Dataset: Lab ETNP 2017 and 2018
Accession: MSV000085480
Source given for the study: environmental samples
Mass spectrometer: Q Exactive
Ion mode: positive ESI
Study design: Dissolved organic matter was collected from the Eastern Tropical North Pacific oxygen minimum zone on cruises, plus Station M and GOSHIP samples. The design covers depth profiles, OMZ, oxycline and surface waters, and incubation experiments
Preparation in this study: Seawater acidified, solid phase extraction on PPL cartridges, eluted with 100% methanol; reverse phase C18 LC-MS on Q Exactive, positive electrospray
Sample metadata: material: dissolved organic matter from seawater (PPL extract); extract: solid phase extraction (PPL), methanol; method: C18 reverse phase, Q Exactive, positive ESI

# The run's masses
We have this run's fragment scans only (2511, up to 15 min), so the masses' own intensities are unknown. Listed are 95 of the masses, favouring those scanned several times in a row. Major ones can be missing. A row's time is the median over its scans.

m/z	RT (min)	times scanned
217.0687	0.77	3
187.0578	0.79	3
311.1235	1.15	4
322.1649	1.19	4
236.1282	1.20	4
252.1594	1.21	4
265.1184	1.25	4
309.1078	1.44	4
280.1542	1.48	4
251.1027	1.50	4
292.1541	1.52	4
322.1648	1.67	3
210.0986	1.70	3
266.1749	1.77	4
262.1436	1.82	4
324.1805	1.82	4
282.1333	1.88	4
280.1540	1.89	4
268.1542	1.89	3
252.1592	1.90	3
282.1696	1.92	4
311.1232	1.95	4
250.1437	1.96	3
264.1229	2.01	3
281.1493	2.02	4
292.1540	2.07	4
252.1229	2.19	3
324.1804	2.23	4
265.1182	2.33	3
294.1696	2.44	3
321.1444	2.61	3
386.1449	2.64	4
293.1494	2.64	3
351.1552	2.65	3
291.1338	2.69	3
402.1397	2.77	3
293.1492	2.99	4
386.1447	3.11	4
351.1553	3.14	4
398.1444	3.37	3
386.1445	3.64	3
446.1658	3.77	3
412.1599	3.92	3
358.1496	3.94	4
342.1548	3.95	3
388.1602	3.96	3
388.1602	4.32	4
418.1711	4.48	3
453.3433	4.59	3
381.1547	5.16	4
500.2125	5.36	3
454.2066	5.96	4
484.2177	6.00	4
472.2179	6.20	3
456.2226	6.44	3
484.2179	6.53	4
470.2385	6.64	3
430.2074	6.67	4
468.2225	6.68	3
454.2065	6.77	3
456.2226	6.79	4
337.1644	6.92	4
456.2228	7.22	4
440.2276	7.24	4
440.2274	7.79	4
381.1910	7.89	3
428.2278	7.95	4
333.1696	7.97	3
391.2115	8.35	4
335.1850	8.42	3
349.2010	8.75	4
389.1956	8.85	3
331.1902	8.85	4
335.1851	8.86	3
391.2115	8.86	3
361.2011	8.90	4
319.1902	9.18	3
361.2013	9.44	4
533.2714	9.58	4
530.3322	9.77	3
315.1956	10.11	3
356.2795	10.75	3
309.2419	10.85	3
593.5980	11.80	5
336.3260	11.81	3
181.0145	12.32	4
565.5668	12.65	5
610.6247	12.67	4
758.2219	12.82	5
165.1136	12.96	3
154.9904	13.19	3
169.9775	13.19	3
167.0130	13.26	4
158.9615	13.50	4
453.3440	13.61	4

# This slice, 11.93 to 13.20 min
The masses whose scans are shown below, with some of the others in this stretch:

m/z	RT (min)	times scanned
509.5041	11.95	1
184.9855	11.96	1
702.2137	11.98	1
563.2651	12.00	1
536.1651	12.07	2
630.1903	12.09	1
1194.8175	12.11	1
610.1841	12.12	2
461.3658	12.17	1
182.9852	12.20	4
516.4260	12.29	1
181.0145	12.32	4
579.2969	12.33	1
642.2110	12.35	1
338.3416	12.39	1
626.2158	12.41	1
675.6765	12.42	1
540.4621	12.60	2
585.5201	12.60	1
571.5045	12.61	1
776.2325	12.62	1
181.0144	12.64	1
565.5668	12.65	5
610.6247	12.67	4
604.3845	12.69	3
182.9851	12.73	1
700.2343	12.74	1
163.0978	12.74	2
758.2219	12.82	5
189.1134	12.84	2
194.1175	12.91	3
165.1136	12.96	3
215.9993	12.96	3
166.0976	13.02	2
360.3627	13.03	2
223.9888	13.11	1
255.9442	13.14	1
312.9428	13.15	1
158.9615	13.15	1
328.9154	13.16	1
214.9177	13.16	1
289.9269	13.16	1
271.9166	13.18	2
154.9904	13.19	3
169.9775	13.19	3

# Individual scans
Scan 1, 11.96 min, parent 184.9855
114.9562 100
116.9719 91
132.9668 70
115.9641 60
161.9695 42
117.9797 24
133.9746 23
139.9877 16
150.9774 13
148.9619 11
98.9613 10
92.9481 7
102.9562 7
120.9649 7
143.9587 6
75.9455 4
Likely inorganic or metal-containing ion. Confidence 0.80.

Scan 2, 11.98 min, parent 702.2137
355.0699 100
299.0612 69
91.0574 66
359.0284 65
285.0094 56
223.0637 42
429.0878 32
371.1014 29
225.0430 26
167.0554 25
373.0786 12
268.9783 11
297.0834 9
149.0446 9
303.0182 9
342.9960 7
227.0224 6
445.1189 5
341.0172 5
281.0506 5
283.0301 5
Likely siloxane background ion. Confidence 0.95.

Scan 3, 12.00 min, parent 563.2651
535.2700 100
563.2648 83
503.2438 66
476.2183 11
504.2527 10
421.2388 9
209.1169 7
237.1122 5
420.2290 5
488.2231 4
Best ion formula, uncertain: C34H35N4O4+. Confidence 0.82. Likely class: Tetrapyrroles and derivatives.
Structure candidates for C34H34N4O4 [M+H]+, most likely first:
- 0.20 C=CC1=C(C)c2cc3[nH]c(cc4nc(cc5[nH]c(cc1n2)c(C)c5CCC(=O)O)C(CCOC=O)=C4C)c(C)c3C=C
- 0.80 none of these
Peak formulas, by exact mass:
- 563.2648 C34H35N4O4+ (precursor)
- 535.2700 C33H35N4O3+
- 503.2438 C32H31N4O2+
- 488.2231 C33H30NO3+
- 421.2388 C28H29N4+
- 237.1122 C13H17O4+
- 209.1169 C12H17O3+

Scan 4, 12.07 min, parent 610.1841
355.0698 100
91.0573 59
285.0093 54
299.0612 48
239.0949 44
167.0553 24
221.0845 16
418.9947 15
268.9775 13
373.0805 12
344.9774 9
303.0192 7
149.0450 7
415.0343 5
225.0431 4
Likely siloxane background ion. Confidence 0.95.

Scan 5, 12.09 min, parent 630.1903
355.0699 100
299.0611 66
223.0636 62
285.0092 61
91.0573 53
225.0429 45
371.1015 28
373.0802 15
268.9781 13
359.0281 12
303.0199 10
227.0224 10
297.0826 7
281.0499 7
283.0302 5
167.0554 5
Likely siloxane background ion. Confidence 0.95.

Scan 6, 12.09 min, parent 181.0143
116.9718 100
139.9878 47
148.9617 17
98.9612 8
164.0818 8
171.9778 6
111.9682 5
Likely inorganic or metal-containing ion. Confidence 0.80.

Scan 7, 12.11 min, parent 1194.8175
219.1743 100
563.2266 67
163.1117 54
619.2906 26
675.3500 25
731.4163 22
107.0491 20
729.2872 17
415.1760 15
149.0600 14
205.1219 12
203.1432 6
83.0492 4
Likely Antioxidant 1010, CC(C)(C)c1cc(CCC(=O)OCC(COC(=O)CCc2cc(C(C)(C)C)c(O)c(C(C)(C)C)c2)(COC(=O)CCc2cc(C(C)(C)C)c(O)c(C(C)(C)C)c2)COC(=O)CCc2cc(C(C)(C)C)c(O)c(C(C)(C)C)c2)cc(C(C)(C)C)c1O (C73H108O12, [M+NH4]+). Confidence 0.85.
Structure candidates for C73H108O12 [M+NH4]+, most likely first:
- 0.85 Antioxidant 1010, CC(C)(C)c1cc(CCC(=O)OCC(COC(=O)CCc2cc(C(C)(C)C)c(O)c(C(C)(C)C)c2)(COC(=O)CCc2cc(C(C)(C)C)c(O)c(C(C)(C)C)c2)COC(=O)CCc2cc(C(C)(C)C)c(O)c(C(C)(C)C)c2)cc(C(C)(C)C)c1O
- 0.15 none of these
Peak formulas, by exact mass:
- 731.4163 C44H59O9+
- 415.1760 C23H27O7+
- 219.1743 C15H23O+
- 205.1219 C13H17O2+
- 203.1432 C14H19O+
- 163.1117 C11H15O+
- 149.0600 C9H9O2+
- 107.0491 C7H7O+ hydroxybenzyl
- 83.0492 C5H7O+

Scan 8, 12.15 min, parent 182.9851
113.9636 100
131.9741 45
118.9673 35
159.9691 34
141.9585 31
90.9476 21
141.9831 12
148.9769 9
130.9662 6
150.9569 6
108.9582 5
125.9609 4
Reads as iron adduct ion (FeC5H7N2O2+). Confidence 0.91.

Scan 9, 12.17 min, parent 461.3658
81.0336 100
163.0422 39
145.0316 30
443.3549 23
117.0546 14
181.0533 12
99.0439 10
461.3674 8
Mass differences fit H2O to 443.3549. Ranked ion formulas (unconfirmed): C26H53O4S+, score 0.74. If right, neutral C26H52O4S, [M+H]+. Assuming C26H53O4S+: fragment formulas: 443.3549 C26H51O3S+, 181.0533 C6H13O4S+, 163.0422 C6H11O3S+, 145.0316 C6H9O2S+, 117.0546 C5H9O3+, 99.0439 C5H7O2+, 81.0336 C5H5O+.

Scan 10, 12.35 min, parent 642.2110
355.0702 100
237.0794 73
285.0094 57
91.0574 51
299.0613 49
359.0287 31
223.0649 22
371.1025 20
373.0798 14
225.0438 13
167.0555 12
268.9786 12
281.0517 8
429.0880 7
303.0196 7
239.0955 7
Likely siloxane background ion. Confidence 0.95.

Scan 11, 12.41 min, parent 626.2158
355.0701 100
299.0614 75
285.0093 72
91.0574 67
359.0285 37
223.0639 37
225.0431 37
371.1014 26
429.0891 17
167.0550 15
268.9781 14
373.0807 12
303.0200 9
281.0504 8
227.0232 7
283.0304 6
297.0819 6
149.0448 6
Likely siloxane background ion. Confidence 0.95.

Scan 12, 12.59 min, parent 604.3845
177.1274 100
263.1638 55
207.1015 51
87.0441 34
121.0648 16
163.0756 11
Likely Cc1cc(CCC(=O)OCCOCCOCCOC(=O)CCc2cc(C)c(O)c(C(C)(C)C)c2)cc(C(C)(C)C)c1O (C34H50O8, [M+NH4]+). Confidence 0.85. Likely class: Benzene and substituted derivatives.
Structure candidates for C34H50O8 [M+NH4]+, most likely first:
- 0.85 Cc1cc(CCC(=O)OCCOCCOCCOC(=O)CCc2cc(C)c(O)c(C(C)(C)C)c2)cc(C(C)(C)C)c1O
- 0.15 none of these
Peak formulas, by exact mass:
- 263.1638 C16H23O3+
- 207.1015 C12H15O3+
- 177.1274 C12H17O+
- 163.0756 C10H11O2+
- 121.0648 C8H9O+
- 87.0441 C4H7O2+

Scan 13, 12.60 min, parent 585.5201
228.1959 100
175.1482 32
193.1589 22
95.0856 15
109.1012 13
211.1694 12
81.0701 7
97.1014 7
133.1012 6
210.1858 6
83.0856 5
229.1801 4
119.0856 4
Best ion formula, uncertain: C34H69N2O5+. This ion alone may not settle the call. Confidence 0.63.
Peak formulas, by exact mass:
- 229.1801 C13H25O3+
- 228.1959 C13H26NO2+
- 211.1694 C13H23O2+
- 210.1858 C13H24NO+
- 193.1589 C13H21O+
- 175.1482 C13H19+
- 133.1012 C10H13+
- 119.0856 C9H11+
- 109.1012 C8H13+
- 97.1014 C7H13+
- 95.0856 C7H11+
- 83.0856 C6H11+
- 81.0701 C6H9+

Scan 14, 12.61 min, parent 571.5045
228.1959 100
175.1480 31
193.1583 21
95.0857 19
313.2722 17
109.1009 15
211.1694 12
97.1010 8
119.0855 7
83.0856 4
Best ion formula, uncertain: C33H67N2O5+. This ion alone may not settle the call. Confidence 0.66.
Peak formulas, by exact mass:
- 228.1959 C13H26NO2+
- 211.1694 C13H23O2+
- 193.1583 C13H21O+
- 175.1480 C13H19+
- 119.0855 C9H11+
- 109.1009 C8H13+
- 97.1010 C7H13+
- 95.0857 C7H11+
- 83.0856 C6H11+

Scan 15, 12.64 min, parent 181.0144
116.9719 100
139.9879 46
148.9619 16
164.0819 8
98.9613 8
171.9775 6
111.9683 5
Likely inorganic or metal-containing ion. Confidence 0.80.

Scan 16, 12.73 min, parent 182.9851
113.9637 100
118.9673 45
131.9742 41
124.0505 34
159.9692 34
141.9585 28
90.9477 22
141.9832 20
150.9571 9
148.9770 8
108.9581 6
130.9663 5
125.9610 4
Likely inorganic or metal-containing ion. Confidence 0.80.

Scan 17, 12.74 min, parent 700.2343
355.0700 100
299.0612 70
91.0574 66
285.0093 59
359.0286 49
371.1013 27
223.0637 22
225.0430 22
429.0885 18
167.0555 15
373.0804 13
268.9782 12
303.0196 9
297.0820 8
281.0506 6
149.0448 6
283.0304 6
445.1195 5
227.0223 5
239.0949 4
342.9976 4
Likely siloxane background ion. Confidence 0.95.

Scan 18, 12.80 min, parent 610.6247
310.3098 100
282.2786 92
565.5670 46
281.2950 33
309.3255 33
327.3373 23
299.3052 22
Best ion formula, uncertain: C38H80N3O2+. This ion alone may not settle the call. Confidence 0.71.
Peak formulas, by exact mass:
- 565.5670 C36H73N2O2+
- 327.3373 C20H43N2O+
- 310.3098 C20H40NO+
- 309.3255 C20H41N2+
- 299.3052 C18H39N2O+
- 282.2786 C18H36NO+
- 281.2950 C18H37N2+

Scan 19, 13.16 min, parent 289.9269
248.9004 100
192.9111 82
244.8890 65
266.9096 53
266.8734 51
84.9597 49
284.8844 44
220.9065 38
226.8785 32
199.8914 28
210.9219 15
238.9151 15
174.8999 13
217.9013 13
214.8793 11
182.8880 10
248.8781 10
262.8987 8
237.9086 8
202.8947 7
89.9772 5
Likely inorganic or metal-containing ion. Confidence 0.80.

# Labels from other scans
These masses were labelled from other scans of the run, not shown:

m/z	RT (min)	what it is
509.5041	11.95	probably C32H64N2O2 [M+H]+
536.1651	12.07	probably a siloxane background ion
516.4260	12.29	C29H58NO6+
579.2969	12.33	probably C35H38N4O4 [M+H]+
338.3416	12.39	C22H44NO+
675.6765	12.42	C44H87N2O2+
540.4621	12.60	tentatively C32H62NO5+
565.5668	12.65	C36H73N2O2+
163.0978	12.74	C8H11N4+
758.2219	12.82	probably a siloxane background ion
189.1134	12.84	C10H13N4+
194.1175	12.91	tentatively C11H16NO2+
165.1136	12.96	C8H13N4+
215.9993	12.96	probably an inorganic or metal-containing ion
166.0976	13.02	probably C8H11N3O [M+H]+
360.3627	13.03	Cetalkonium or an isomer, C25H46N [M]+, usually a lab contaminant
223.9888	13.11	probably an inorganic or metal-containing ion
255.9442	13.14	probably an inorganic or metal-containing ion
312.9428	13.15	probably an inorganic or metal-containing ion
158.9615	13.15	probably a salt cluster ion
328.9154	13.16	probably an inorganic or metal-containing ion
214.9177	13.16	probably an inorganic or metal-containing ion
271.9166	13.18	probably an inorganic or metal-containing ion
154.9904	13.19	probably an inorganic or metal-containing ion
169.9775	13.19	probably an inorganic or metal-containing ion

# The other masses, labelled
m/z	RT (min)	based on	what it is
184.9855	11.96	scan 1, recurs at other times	probably an inorganic or metal-containing ion (perhaps background, or a peak's tail)
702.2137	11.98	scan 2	probably a siloxane background ion
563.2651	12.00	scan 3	tentatively C34H35N4O4+
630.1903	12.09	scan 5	probably a siloxane background ion
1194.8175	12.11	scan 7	likely Antioxidant 1010, C73H108O12 [M+NH4]+, usually a lab contaminant
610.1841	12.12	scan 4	probably a siloxane background ion
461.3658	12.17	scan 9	not assigned
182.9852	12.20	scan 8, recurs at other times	probably an iron adduct ion (perhaps background, or a peak's tail)
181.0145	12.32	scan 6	probably an inorganic or metal-containing ion
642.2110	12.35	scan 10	probably a siloxane background ion
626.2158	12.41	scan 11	probably a siloxane background ion
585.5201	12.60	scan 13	tentatively C34H69N2O5+
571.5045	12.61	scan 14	tentatively C33H67N2O5+
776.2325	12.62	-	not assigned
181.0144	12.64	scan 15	probably an inorganic or metal-containing ion
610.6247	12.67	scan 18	tentatively C38H80N3O2+
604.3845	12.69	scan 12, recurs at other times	likely Cc1cc(CCC(=O)OCCOCCOCCOC(=O)CCc2cc(C)c(O)c(C(C)(C)C)c2)cc(C(C)(C)C)c1O, C34H50O8 [M+NH4]+, usually a lab contaminant (perhaps background, or a peak's tail)
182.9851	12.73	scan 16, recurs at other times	probably an inorganic or metal-containing ion (perhaps background, or a peak's tail)
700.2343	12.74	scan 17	probably a siloxane background ion
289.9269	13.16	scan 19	probably an inorganic or metal-containing ion